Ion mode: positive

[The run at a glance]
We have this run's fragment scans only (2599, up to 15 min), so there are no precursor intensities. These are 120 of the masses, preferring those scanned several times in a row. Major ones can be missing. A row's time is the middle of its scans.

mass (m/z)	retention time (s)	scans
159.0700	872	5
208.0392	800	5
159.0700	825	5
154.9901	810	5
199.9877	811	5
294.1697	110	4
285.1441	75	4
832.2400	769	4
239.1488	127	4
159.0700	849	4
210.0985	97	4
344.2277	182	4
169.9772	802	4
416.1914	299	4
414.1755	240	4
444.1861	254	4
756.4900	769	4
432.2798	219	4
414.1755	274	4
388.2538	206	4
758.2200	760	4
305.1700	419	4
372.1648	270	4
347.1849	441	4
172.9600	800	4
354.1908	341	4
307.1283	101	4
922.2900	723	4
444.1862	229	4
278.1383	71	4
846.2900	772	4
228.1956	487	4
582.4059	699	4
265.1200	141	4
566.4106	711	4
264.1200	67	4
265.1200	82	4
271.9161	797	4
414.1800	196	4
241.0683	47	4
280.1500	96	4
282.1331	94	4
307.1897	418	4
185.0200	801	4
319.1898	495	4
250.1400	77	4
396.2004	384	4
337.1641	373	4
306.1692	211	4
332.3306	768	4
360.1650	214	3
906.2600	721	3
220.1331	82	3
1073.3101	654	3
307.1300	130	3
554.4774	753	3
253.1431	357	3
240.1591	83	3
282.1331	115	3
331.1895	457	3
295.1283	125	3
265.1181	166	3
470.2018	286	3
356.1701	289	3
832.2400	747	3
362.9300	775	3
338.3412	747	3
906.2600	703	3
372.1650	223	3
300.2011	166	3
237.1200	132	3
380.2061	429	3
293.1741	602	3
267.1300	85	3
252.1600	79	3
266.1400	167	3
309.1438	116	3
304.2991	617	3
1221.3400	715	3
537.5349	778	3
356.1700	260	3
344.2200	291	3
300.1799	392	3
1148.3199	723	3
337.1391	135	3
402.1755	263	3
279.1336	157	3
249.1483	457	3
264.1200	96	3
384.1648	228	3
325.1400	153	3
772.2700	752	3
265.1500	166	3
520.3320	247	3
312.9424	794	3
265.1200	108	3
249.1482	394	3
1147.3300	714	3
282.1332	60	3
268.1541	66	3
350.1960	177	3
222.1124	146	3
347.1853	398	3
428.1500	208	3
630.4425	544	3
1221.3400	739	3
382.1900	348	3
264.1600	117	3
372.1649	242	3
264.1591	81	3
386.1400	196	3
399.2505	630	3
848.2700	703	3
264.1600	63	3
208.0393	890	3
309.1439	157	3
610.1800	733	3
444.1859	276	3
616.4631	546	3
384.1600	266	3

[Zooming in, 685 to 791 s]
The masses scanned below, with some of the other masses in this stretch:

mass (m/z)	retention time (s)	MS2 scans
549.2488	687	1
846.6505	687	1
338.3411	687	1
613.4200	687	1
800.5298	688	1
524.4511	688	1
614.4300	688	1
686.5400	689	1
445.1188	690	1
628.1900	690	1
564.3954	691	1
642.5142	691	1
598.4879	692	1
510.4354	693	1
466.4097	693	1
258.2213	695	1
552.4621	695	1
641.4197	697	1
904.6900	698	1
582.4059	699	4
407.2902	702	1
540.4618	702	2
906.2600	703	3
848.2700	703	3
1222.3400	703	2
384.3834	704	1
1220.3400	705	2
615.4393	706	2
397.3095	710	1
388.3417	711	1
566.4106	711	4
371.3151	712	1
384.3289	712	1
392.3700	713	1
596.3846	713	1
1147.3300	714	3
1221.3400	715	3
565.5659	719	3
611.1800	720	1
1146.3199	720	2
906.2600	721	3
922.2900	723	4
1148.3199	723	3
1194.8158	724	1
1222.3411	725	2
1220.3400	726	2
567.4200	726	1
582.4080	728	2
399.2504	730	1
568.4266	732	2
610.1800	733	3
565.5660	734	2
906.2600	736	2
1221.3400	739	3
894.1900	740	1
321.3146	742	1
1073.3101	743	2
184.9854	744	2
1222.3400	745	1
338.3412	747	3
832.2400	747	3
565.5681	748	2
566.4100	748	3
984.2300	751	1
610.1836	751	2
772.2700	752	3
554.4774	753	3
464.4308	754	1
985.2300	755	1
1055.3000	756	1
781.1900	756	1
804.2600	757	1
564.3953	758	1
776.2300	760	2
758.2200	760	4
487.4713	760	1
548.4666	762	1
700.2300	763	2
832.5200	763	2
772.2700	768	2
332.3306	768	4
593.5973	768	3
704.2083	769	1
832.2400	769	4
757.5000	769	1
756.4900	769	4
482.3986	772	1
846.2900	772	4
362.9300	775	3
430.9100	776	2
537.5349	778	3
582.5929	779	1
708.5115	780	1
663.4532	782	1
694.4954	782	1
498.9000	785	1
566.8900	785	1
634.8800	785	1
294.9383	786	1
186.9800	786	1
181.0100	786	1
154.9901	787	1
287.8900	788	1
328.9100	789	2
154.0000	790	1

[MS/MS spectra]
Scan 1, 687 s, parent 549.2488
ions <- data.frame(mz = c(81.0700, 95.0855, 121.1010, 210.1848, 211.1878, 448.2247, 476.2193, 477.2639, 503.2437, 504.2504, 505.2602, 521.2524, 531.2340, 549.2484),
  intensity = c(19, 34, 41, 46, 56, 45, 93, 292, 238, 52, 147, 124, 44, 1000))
Tentative composition C33H33N4O4+. (p = 0.58).
Assigned peaks:
m/z 549.2484 precursor
m/z 521.2524 C32H33N4O3+ (loss of CO)
m/z 505.2602 C32H33N4O2+ (loss of CO2)
m/z 504.2504 C32H32N4O2+•
m/z 503.2437 C32H31N4O2+ (loss of CH2O2)
m/z 477.2639 C31H33N4O+ (loss of C2O3)
m/z 95.0855 C7H11+
m/z 81.0700 C6H9+
Structure candidates for C33H32N4O4 [M+H]+, most likely first:
0.09 C=Cc1c(C)c2cc3nc4c5c6[nH]c(cc7nc(cc1[nH]2)C(C)=C7CC)c(C)c6C(=O)OC5(O)C(=O)CCC4C3C
0.05 C=CC1=C(C)c2cc3[nH]c(c4c5[nH]c(cc6nc(cc1n2)C(C)=C6CC)c(C)c5C(=O)OC4=O)C(CCC=O)C3C (in silico)
0.86 other

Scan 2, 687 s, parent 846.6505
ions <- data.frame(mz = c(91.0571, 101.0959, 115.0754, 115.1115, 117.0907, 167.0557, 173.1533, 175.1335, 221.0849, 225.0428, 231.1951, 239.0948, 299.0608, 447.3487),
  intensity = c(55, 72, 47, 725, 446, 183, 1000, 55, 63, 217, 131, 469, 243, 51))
Likely formula C43H88O14 ([M+NH4]+, ion C43H92NO14+). (p = 0.80).
Assigned peaks:
m/z 299.0608 C9H15O11+
m/z 231.1951 C13H27O3+
m/z 175.1335 C9H19O3+
m/z 173.1533 C10H21O2+
m/z 167.0557 C5H11O6+
m/z 117.0907 C6H13O2+
m/z 115.1115 C7H15O+
m/z 115.0754 C6H11O2+
m/z 101.0959 C6H13O+
Structure candidates for C43H88O14 [M+NH4]+, most likely first:
0.17 CCCCOCC(C)OCC(C)OCC(C)OCC(C)OCC(C)OCC(C)OCC(C)OCC(C)OCC(C)OCC(C)OCC(C)OCC(C)OCC(C)O (in silico)
0.09 CCCCOC(C)COC(C)COC(C)COC(C)COC(C)COC(C)COC(C)COC(C)COC(C)COC(C)COC(C)COC(C)COC(C)CO
0.74 other

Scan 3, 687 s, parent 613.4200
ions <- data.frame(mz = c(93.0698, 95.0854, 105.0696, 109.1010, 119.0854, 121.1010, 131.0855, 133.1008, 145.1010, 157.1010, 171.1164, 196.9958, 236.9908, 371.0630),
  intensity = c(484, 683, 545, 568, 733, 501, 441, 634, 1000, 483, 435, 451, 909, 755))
Fragments with one fitting formula: 171.1164 C13H15+, 157.1010 C12H13+, 145.1010 C11H13+, 133.1008 C10H13+, 131.0855 C10H11+, 119.0854 C9H11+, 109.1010 C8H13+, 105.0696 C8H9+, 95.0854 C7H11+, 93.0698 C7H9+. No formula scored well. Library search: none.

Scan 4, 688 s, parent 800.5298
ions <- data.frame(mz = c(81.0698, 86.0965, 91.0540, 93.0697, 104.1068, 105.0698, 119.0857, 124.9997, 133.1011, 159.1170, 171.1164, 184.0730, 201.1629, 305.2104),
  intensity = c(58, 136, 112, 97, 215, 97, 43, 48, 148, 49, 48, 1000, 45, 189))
Fragments with one fitting formula: 133.1011 C10H13+, 105.0698 C8H9+, 104.1068 C5H14NO+, 93.0697 C7H9+, 91.0540 C7H7+, 86.0965 C5H12N+, 81.0698 C6H9+. Commonly read as 104.1068 (choline), though other structures fit. No formula scored well. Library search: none.

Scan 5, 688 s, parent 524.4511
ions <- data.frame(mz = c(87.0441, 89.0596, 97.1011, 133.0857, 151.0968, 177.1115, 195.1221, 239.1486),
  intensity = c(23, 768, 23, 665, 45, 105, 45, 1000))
Likely formula C28H58O7 ([M+NH4]+, ion C28H62NO7+). (p = 0.78).
Assigned peaks:
m/z 239.1486 C10H23O6+
m/z 195.1221 C8H19O5+
m/z 151.0968 C6H15O4+
Structure candidates for C28H58O7 [M+NH4]+, most likely first:
0.24 CCCCCCCCCCCCCCCCOCCOCCOCCOCCOCCOCCO
0.03 CCCCCCCCCCCCCCCCC(O)COCCOCCOCCOCCOCCO (in silico)
0.73 other

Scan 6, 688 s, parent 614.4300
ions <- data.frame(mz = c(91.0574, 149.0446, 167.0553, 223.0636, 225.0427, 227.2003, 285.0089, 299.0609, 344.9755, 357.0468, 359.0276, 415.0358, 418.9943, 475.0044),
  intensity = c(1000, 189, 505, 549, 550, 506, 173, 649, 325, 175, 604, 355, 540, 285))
No formula scored well. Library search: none.

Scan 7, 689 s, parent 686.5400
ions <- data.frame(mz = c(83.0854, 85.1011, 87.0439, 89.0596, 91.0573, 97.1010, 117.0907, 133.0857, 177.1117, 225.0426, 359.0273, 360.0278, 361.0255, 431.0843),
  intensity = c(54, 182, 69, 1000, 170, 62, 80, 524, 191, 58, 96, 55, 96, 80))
Tentatively CCCCCCCCCCCCCCCOCCOCCOCCOCCOCCOCCOCCOCCOCCOCCO or a related isomer (C35H72O11, [M+NH4]+). (p = 0.60). Likely class: Organooxygen compounds.
Assigned peaks:
m/z 177.1117 C8H17O4+
m/z 133.0857 C6H13O3+
m/z 117.0907 C6H13O2+
m/z 97.1010 C7H13+
m/z 89.0596 C4H9O2+
m/z 87.0439 C4H7O2+
m/z 85.1011 C6H13+
m/z 83.0854 C6H11+

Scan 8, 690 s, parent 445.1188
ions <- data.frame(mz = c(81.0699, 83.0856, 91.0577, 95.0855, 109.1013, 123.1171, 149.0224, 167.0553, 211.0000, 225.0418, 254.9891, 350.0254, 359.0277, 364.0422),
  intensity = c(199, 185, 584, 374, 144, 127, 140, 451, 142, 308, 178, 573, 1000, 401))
Tentative composition C20H26KN2O5S+. (p = 0.52).
Assigned peaks:
m/z 350.0254 C17H13KNO3S+
m/z 225.0418 C11H10KN2O+
m/z 211.0000 C7H8KO5+
m/z 149.0224 C8H5O3+
m/z 123.1171 C9H15+
m/z 109.1013 C8H13+
m/z 95.0855 C7H11+
m/z 91.0577 C4H11S+
m/z 83.0856 C6H11+
m/z 81.0699 C6H9+

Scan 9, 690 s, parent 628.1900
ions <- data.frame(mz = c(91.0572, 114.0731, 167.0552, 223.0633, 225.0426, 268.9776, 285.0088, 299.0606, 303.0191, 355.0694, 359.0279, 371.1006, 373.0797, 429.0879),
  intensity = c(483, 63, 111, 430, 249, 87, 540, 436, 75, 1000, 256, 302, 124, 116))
Reads as siloxane background ion. (p = 0.95)

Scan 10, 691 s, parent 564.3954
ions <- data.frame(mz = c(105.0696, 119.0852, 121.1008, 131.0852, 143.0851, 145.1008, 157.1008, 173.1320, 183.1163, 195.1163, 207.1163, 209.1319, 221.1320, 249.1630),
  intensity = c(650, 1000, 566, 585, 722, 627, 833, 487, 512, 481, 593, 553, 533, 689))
Fragments with one fitting formula: 173.1320 C13H17+, 157.1008 C12H13+, 145.1008 C11H13+, 143.0851 C11H11+, 131.0852 C10H11+, 119.0852 C9H11+, 105.0696 C8H9+. No formula scored well. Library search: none.

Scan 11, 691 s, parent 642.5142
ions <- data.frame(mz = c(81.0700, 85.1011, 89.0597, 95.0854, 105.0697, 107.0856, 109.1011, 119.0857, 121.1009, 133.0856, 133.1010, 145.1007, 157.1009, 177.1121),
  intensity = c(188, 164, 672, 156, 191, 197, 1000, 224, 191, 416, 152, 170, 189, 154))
Likely formula C33H68O10 ([M+NH4]+, ion C33H72NO10+). This scan alone may not settle the call. (p = 0.92).
Assigned peaks:
m/z 177.1121 C8H17O4+
m/z 157.1009 C12H13+
m/z 145.1007 C11H13+
m/z 133.1010 C10H13+
m/z 133.0856 C6H13O3+
m/z 119.0857 C9H11+
m/z 109.1011 C8H13+
m/z 107.0856 C8H11+
m/z 105.0697 C8H9+
m/z 95.0854 C7H11+
m/z 89.0597 C4H9O2+
m/z 85.1011 C6H13+
m/z 81.0700 C6H9+
Structure candidates for C33H68O10 [M+NH4]+, most likely first:
0.46 CCCCCCCCCCCCCCCOCCOCCOCCOCCOCCOCCOCCOCCOCCO
0.54 other

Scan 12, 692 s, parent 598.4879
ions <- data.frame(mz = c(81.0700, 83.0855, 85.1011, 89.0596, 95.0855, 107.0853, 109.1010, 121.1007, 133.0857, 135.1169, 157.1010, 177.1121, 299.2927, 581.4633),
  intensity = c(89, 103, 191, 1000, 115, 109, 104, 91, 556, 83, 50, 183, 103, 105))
Tentatively CCCCCCCCCCCCCCCOCCOCCOCCOCCOCCOCCOCCOCCO or a related isomer (C31H64O9, [M+NH4]+). (p = 0.51). Likely class: Organooxygen compounds.
Assigned peaks:
m/z 581.4633 C31H65O9+ (loss of NH3)
m/z 299.2927 C19H39O2+
m/z 157.1010 C12H13+
m/z 135.1169 C10H15+
m/z 109.1010 C8H13+
m/z 107.0853 C8H11+
m/z 95.0855 C7H11+
m/z 85.1011 C6H13+
m/z 83.0855 C6H11+
m/z 81.0700 C6H9+
Structure candidates for C31H64O9 [M+NH4]+, most likely first:
0.35 CCCCCCCCCCCCCCCOCCOCCOCCOCCOCCOCCOCCOCCO
0.65 other

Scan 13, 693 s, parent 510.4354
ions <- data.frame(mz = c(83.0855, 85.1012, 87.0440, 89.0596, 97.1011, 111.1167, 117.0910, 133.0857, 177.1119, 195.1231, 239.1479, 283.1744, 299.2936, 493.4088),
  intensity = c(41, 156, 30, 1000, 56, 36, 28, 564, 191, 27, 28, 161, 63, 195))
Tentatively CCCCCCCCCCCCCCCOCCOCCOCCOCCOCCOCCO or a related isomer (C27H56O7, [M+NH4]+). (p = 0.50).
Assigned peaks:
m/z 493.4088 C27H57O7+ (loss of NH3)
m/z 283.1744 C12H27O7+
m/z 97.1011 C7H13+
m/z 85.1012 C6H13+
m/z 83.0855 C6H11+

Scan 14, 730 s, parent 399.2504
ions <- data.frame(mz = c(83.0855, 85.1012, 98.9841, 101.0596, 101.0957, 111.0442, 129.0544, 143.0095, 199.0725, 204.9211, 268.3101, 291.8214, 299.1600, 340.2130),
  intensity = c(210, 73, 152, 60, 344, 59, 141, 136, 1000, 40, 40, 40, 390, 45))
[M+H]+ of C18H39O7P, probably Tri(butoxyethyl)phosphate, CCCCOCCOP(=O)(OCCOCCCC)OCCOCCCC. (p = 0.88).
Assigned peaks:
m/z 199.0725 C6H16O5P+
m/z 143.0095 C2H8O5P+
m/z 129.0544 C6H9O3+
m/z 111.0442 C6H7O2+
m/z 101.0957 C6H13O+ from *CCOCCCC
m/z 101.0596 C5H9O2+
m/z 98.9841 H4O4P+
m/z 85.1012 C6H13+
m/z 83.0855 C6H11+
Structure candidates for C18H39O7P [M+H]+, most likely first:
0.88 Tri(butoxyethyl)phosphate, CCCCOCCOP(=O)(OCCOCCCC)OCCOCCCC
0.12 other

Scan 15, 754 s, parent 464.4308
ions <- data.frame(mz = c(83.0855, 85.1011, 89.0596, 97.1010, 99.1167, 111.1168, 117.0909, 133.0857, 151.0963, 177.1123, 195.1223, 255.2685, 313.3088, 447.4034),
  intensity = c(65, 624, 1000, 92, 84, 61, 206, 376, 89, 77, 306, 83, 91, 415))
Tentatively 2-[2-[2-(2-octadecoxyethoxy)ethoxy]ethoxy]ethanol, CCCCCCCCCCCCCCCCCCOCCOCCOCCOCCO or a related isomer (C26H54O5, [M+NH4]+). (p = 0.68). Likely class: Organooxygen compounds.
Assigned peaks:
m/z 447.4034 C26H55O5+ (loss of NH3)
m/z 255.2685 C17H35O+
m/z 195.1223 C8H19O5+
m/z 151.0963 C6H15O4+
m/z 117.0909 C6H13O2+
m/z 111.1168 C8H15+
m/z 99.1167 C7H15+
m/z 97.1010 C7H13+
m/z 85.1011 C6H13+
m/z 83.0855 C6H11+

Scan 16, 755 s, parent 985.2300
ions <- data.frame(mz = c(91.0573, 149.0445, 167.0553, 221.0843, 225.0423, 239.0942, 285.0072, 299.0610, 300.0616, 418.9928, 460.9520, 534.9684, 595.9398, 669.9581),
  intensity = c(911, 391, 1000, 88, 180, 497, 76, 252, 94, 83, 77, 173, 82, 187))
Reads as siloxane background ion. (p = 0.95)

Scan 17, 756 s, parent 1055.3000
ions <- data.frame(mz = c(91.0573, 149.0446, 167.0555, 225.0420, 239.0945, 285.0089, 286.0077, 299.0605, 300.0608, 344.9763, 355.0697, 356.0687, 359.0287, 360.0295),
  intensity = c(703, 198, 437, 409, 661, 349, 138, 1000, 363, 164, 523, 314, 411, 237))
Reads as siloxane background ion. (p = 0.95)

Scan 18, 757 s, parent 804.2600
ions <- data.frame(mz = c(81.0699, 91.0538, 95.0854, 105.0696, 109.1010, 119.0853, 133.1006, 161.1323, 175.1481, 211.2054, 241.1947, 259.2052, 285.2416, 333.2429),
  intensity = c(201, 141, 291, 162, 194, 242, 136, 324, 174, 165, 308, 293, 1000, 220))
Fragments with one fitting formula: 161.1323 C12H17+, 133.1006 C10H13+, 119.0853 C9H11+, 109.1010 C8H13+, 105.0696 C8H9+, 95.0854 C7H11+, 91.0538 C7H7+, 81.0699 C6H9+. No formula scored well. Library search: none.

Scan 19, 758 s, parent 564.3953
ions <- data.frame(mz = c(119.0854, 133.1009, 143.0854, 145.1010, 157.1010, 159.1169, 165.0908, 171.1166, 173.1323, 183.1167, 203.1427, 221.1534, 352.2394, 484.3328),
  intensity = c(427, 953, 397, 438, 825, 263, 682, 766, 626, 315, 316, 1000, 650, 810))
Fragments with one fitting formula: 173.1323 C13H17+, 171.1166 C13H15+, 159.1169 C12H15+, 157.1010 C12H13+, 145.1010 C11H13+, 143.0854 C11H11+, 133.1009 C10H13+, 119.0854 C9H11+. No formula scored well. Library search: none.

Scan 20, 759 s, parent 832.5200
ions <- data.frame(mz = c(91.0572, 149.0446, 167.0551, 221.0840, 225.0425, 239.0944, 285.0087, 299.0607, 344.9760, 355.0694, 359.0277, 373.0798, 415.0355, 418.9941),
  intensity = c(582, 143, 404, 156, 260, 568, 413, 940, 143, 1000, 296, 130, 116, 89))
Reads as siloxane background ion. (p = 0.95)

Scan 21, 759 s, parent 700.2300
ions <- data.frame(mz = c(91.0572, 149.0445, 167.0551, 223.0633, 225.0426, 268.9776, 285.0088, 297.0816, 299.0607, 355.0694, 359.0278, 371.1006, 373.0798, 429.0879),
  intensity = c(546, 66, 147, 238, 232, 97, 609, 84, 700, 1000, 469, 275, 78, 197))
Reads as siloxane background ion. (p = 0.95)

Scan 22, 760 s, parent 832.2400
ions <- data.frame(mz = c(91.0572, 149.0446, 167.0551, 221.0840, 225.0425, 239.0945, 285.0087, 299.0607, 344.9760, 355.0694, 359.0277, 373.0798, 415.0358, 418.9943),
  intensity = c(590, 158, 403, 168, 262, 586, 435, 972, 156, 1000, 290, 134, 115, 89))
Reads as siloxane background ion. (p = 0.95)

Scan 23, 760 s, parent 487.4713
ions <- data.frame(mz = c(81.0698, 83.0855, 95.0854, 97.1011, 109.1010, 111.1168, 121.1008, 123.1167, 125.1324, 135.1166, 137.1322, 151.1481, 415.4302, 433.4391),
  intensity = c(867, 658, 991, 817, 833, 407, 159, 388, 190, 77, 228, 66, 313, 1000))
Tentatively triacontane-1,3,27,29-tetrol, CC(O)CC(O)CCCCCCCCCCCCCCCCCCCCCCCC(O)CCO or a related isomer (C30H62O4, [M+H]+). (p = 0.51).
Assigned peaks:
m/z 433.4391 C30H57O+ (loss of 3 H2O)
m/z 415.4302 C30H55+
m/z 151.1481 C11H19+
m/z 137.1322 C10H17+
m/z 135.1166 C10H15+
m/z 125.1324 C9H17+
m/z 123.1167 C9H15+
m/z 111.1168 C8H15+
m/z 109.1010 C8H13+
m/z 97.1011 C7H13+
m/z 95.0854 C7H11+
m/z 83.0855 C6H11+
m/z 81.0698 C6H9+
Structure candidates for C30H62O4 [M+H]+, most likely first:
0.14 triacontane-1,3,27,29-tetrol, CC(O)CC(O)CCCCCCCCCCCCCCCCCCCCCCCC(O)CCO
0.86 other

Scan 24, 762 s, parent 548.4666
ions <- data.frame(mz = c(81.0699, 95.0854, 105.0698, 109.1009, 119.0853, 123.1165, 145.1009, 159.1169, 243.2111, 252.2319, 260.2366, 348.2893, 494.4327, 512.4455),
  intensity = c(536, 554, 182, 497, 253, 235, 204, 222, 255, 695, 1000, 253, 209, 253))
A weak lead: Cer 34:4;O3, C34H61NO4, [M+H]+. (p = 0.82).
Assigned peaks:
m/z 512.4455 C34H58NO2+ (loss of 2 H2O)
m/z 348.2893 C22H38NO2+
m/z 260.2366 C18H30N+
m/z 252.2319 C16H30NO+
m/z 243.2111 C18H27+
m/z 159.1169 C12H15+
m/z 145.1009 C11H13+
m/z 123.1165 C9H15+
m/z 119.0853 C9H11+
m/z 109.1009 C8H13+
m/z 105.0698 C8H9+
m/z 95.0854 C7H11+
m/z 81.0699 C6H9+

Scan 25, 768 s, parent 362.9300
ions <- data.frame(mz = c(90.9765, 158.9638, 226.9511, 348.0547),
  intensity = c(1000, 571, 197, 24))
Reads as salt cluster ion. (p = 0.97)

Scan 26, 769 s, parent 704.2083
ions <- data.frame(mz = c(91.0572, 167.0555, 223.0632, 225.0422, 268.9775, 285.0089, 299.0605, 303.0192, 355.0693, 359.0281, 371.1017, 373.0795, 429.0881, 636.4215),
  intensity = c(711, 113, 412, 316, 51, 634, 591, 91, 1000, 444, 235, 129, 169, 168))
Reads as siloxane background ion. (p = 0.95)

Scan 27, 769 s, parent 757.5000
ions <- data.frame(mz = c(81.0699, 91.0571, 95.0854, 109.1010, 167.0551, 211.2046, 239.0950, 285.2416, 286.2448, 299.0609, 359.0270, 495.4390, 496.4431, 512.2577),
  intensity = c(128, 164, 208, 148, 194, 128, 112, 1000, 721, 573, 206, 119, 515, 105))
Reads as siloxane background ion. This scan alone may not settle the call. (p = 0.93)

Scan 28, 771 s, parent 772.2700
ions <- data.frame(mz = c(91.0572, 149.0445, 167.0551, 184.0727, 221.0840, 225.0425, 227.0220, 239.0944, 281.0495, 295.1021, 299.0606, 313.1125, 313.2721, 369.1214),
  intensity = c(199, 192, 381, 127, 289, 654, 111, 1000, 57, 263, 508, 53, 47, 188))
Reads as siloxane background ion. (p = 0.95)

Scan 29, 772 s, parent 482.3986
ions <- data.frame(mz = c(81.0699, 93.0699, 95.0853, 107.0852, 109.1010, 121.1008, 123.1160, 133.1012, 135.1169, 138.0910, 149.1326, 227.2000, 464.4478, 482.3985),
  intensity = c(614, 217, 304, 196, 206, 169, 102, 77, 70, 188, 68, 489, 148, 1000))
Likely formula C32H51NO2 ([M+H]+, ion C32H52NO2+). (p = 0.76).
Assigned peaks:
m/z 482.3985 precursor
m/z 227.2000 C14H27O2+
m/z 149.1326 C11H17+
m/z 138.0910 C8H12NO+
m/z 135.1169 C10H15+
m/z 133.1012 C10H13+
m/z 123.1160 C9H15+
m/z 109.1010 C8H13+
m/z 107.0852 C8H11+
m/z 95.0853 C7H11+
m/z 93.0699 C7H9+
m/z 81.0699 C6H9+

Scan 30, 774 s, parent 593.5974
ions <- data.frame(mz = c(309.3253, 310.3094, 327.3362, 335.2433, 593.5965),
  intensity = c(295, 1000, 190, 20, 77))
[M+H]+ of C38H76N2O2; probably CCCCCCCCCCCCCCCCCC(=O)NCCNC(=O)CCCCCCCCCCCCCCCCC or a near isomer. (p = 0.74). Likely class: Fatty Acyls.
Assigned peaks:
m/z 593.5965 precursor
m/z 327.3362 C20H43N2O+
m/z 310.3094 C20H40NO+
m/z 309.3253 C20H41N2+

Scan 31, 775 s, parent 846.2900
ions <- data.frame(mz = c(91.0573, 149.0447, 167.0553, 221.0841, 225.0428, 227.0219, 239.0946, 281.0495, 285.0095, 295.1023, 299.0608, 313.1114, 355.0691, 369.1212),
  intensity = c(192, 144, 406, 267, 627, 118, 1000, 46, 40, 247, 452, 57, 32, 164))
Reads as siloxane background ion. (p = 0.95)

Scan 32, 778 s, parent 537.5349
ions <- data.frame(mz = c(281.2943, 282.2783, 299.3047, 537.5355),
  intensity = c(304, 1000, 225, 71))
[M+H]+ of C34H68N2O2; probably N-[2-(hexadecanoylamino)ethyl]hexadecanamide, CCCCCCCCCCCCCCCC(=O)NCCNC(=O)CCCCCCCCCCCCCCC or a near isomer. (p = 0.73). Likely class: Fatty Acyls.
Assigned peaks:
m/z 537.5355 precursor
m/z 299.3047 C18H39N2O+
m/z 282.2783 C18H36NO+
m/z 281.2943 C18H37N2+

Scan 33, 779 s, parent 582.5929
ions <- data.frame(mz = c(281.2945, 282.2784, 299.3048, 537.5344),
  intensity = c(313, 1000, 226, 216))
Tentatively N-[2-(hexadecanoylamino)ethyl]octadecanamide, CCCCCCCCCCCCCCCCCC(=O)NCCNC(=O)CCCCCCCCCCCCCCC or a related isomer (C36H72N2O2, [M+NH4]+). (p = 0.65).
Assigned peaks:
m/z 537.5344 C34H69N2O2+ (loss of C2H7N)
m/z 299.3048 C18H39N2O+
m/z 282.2784 C18H36NO+
m/z 281.2945 C18H37N2+

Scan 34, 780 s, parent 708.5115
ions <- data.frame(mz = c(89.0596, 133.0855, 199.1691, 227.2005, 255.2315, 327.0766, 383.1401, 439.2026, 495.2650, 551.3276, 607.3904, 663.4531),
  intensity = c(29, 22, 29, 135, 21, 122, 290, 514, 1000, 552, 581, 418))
Precursor loses C2H7N to 663.4531. Tentative formulas, best first: C44H71NO4P+ 0.11. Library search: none.

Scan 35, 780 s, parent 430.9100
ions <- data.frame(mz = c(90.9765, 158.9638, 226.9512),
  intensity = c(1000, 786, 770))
Reads as salt cluster ion. (p = 0.80)

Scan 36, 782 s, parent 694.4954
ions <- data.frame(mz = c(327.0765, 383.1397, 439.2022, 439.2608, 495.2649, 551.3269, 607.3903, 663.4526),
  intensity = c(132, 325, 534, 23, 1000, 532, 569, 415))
Precursor loses CH5N to 663.4526. Tentative formulas, best first: C43H69NO4P+ 0.19. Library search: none.

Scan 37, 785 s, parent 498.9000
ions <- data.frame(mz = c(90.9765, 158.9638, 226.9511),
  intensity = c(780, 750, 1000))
Reads as salt cluster ion. (p = 0.96)

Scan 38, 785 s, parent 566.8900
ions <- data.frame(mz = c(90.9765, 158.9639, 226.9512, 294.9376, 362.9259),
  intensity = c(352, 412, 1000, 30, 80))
Reads as salt cluster ion. (p = 0.80)

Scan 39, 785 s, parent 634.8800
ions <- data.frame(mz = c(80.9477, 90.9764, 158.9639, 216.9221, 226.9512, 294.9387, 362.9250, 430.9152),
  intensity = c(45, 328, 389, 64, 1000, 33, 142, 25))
Reads as salt cluster ion. (p = 0.80)

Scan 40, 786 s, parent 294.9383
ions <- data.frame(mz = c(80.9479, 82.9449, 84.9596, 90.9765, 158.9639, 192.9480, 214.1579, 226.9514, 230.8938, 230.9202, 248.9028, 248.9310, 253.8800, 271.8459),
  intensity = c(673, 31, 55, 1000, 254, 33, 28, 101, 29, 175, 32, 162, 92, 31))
Reads as salt cluster ion. (p = 0.80)

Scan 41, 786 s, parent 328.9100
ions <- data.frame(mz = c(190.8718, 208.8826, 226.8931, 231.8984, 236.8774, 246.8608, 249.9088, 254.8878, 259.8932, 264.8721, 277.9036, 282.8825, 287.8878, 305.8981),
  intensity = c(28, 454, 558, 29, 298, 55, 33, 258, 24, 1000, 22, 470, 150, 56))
Reads as inorganic or metal-containing ion. (p = 0.80)

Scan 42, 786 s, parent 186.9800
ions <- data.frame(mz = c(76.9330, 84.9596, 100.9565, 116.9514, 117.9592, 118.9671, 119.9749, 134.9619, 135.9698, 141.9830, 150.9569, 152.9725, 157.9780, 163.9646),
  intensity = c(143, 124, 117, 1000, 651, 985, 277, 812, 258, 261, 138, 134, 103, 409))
Reads as inorganic or metal-containing ion. (p = 0.80)

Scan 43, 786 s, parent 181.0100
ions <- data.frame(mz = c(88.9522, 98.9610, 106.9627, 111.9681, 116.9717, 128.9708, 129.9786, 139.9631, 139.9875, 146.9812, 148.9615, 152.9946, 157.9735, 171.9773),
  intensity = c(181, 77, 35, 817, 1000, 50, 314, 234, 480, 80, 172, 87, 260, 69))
Reads as inorganic or metal-containing ion. (p = 0.80)

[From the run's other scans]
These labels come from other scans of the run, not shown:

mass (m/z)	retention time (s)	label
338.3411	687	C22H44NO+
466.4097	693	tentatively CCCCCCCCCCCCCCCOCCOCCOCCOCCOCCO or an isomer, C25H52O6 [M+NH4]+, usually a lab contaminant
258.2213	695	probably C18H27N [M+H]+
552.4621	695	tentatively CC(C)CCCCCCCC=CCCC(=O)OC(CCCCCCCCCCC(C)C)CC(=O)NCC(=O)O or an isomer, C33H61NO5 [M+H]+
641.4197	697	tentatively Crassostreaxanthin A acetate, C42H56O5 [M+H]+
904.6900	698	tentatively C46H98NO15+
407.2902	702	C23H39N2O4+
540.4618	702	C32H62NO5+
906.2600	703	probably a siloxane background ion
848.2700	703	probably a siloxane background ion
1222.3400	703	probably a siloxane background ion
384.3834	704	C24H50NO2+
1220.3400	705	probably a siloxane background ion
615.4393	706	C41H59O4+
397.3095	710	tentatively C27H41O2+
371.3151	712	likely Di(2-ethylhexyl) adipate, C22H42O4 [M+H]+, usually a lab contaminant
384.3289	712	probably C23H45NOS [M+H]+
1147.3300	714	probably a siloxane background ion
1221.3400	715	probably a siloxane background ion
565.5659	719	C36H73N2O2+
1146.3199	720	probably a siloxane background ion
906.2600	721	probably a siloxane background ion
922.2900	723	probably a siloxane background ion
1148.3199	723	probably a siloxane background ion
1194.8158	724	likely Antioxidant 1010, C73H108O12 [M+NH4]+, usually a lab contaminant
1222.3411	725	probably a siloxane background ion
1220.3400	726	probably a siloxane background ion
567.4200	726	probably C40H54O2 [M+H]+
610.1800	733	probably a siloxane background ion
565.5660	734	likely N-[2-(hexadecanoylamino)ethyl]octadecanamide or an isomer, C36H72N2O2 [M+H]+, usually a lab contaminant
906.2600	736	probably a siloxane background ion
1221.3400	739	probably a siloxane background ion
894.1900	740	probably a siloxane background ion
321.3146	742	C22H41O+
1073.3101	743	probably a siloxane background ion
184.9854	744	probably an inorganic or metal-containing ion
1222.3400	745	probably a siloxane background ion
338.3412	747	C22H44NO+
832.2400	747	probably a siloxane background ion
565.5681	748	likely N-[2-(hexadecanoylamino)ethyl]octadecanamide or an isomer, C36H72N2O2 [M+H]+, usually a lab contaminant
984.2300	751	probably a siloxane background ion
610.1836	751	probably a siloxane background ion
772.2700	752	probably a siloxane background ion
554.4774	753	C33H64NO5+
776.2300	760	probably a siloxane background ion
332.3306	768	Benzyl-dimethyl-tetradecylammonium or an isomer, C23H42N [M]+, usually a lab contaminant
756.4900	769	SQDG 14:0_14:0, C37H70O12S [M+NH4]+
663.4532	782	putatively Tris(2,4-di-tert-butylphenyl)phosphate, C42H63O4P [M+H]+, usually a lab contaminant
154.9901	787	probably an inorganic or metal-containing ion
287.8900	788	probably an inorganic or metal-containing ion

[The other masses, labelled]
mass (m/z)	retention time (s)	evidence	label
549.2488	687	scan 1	tentatively C33H33N4O4+
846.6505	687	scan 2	probably C43H88O14 [M+NH4]+
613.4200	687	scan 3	not assigned
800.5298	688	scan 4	not assigned
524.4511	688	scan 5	probably C28H58O7 [M+NH4]+
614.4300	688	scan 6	not assigned
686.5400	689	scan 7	tentatively CCCCCCCCCCCCCCCOCCOCCOCCOCCOCCOCCOCCOCCOCCOCCO or an isomer, C35H72O11 [M+NH4]+, usually a lab contaminant
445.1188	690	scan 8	tentatively C20H26KN2O5S+
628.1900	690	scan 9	probably a siloxane background ion
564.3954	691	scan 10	not assigned
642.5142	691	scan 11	probably C33H68O10 [M+NH4]+, in a PEG-type series, so probably a contaminant
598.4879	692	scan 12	tentatively CCCCCCCCCCCCCCCOCCOCCOCCOCCOCCOCCOCCOCCO or an isomer, C31H64O9 [M+NH4]+, usually a lab contaminant
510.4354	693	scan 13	tentatively CCCCCCCCCCCCCCCOCCOCCOCCOCCOCCOCCO or an isomer, C27H56O7 [M+NH4]+, usually a lab contaminant
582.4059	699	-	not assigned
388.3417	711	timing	probably [M+NH4]+ of the molecule that gives 371.3151 (likely Di(2-ethylhexyl) adipate), usually a lab contaminant
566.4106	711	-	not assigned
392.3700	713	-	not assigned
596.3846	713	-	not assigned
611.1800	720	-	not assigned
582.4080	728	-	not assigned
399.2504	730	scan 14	likely Tri(butoxyethyl)phosphate, C18H39O7P [M+H]+, usually a lab contaminant
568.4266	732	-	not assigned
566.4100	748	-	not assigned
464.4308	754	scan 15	tentatively 2-[2-[2-(2-octadecoxyethoxy)ethoxy]ethoxy]ethanol or an isomer, C26H54O5 [M+NH4]+, usually a lab contaminant
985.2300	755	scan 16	probably a siloxane background ion
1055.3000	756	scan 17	probably a siloxane background ion
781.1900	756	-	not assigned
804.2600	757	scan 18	not assigned
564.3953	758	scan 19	not assigned
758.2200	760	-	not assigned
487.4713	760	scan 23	tentatively triacontane-1,3,27,29-tetrol or an isomer, C30H62O4 [M+H]+
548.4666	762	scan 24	tentatively Cer 34:4;O3, C34H61NO4 [M+H]+
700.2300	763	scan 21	probably a siloxane background ion
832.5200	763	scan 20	probably a siloxane background ion
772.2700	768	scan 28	probably a siloxane background ion
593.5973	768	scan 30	likely CCCCCCCCCCCCCCCCCC(=O)NCCNC(=O)CCCCCCCCCCCCCCCCC or an isomer, C38H76N2O2 [M+H]+, usually a lab contaminant
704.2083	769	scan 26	probably a siloxane background ion
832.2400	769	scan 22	probably a siloxane background ion
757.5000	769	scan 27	probably a siloxane background ion
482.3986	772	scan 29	probably C32H51NO2 [M+H]+
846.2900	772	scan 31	probably a siloxane background ion
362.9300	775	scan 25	probably a salt cluster ion
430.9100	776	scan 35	probably a salt cluster ion
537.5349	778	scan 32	likely N-[2-(hexadecanoylamino)ethyl]hexadecanamide or an isomer, C34H68N2O2 [M+H]+, usually a lab contaminant
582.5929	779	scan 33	tentatively N-[2-(hexadecanoylamino)ethyl]octadecanamide or an isomer, C36H72N2O2 [M+NH4]+, usually a lab contaminant
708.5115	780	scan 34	not assigned
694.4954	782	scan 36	not assigned
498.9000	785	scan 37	probably a salt cluster ion
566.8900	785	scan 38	probably a salt cluster ion
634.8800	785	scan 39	probably a salt cluster ion
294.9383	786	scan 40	probably a salt cluster ion
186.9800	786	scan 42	probably an inorganic or metal-containing ion
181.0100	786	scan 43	probably an inorganic or metal-containing ion
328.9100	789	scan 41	probably an inorganic or metal-containing ion
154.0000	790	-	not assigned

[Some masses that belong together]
- At 712 s, 2 masses probably come from one molecule, likely Di(2-ethylhexyl) adipate (C22H42O4), usually a lab contaminant: 371.3151 [M+H]+ and 388.3417 [M+NH4]+.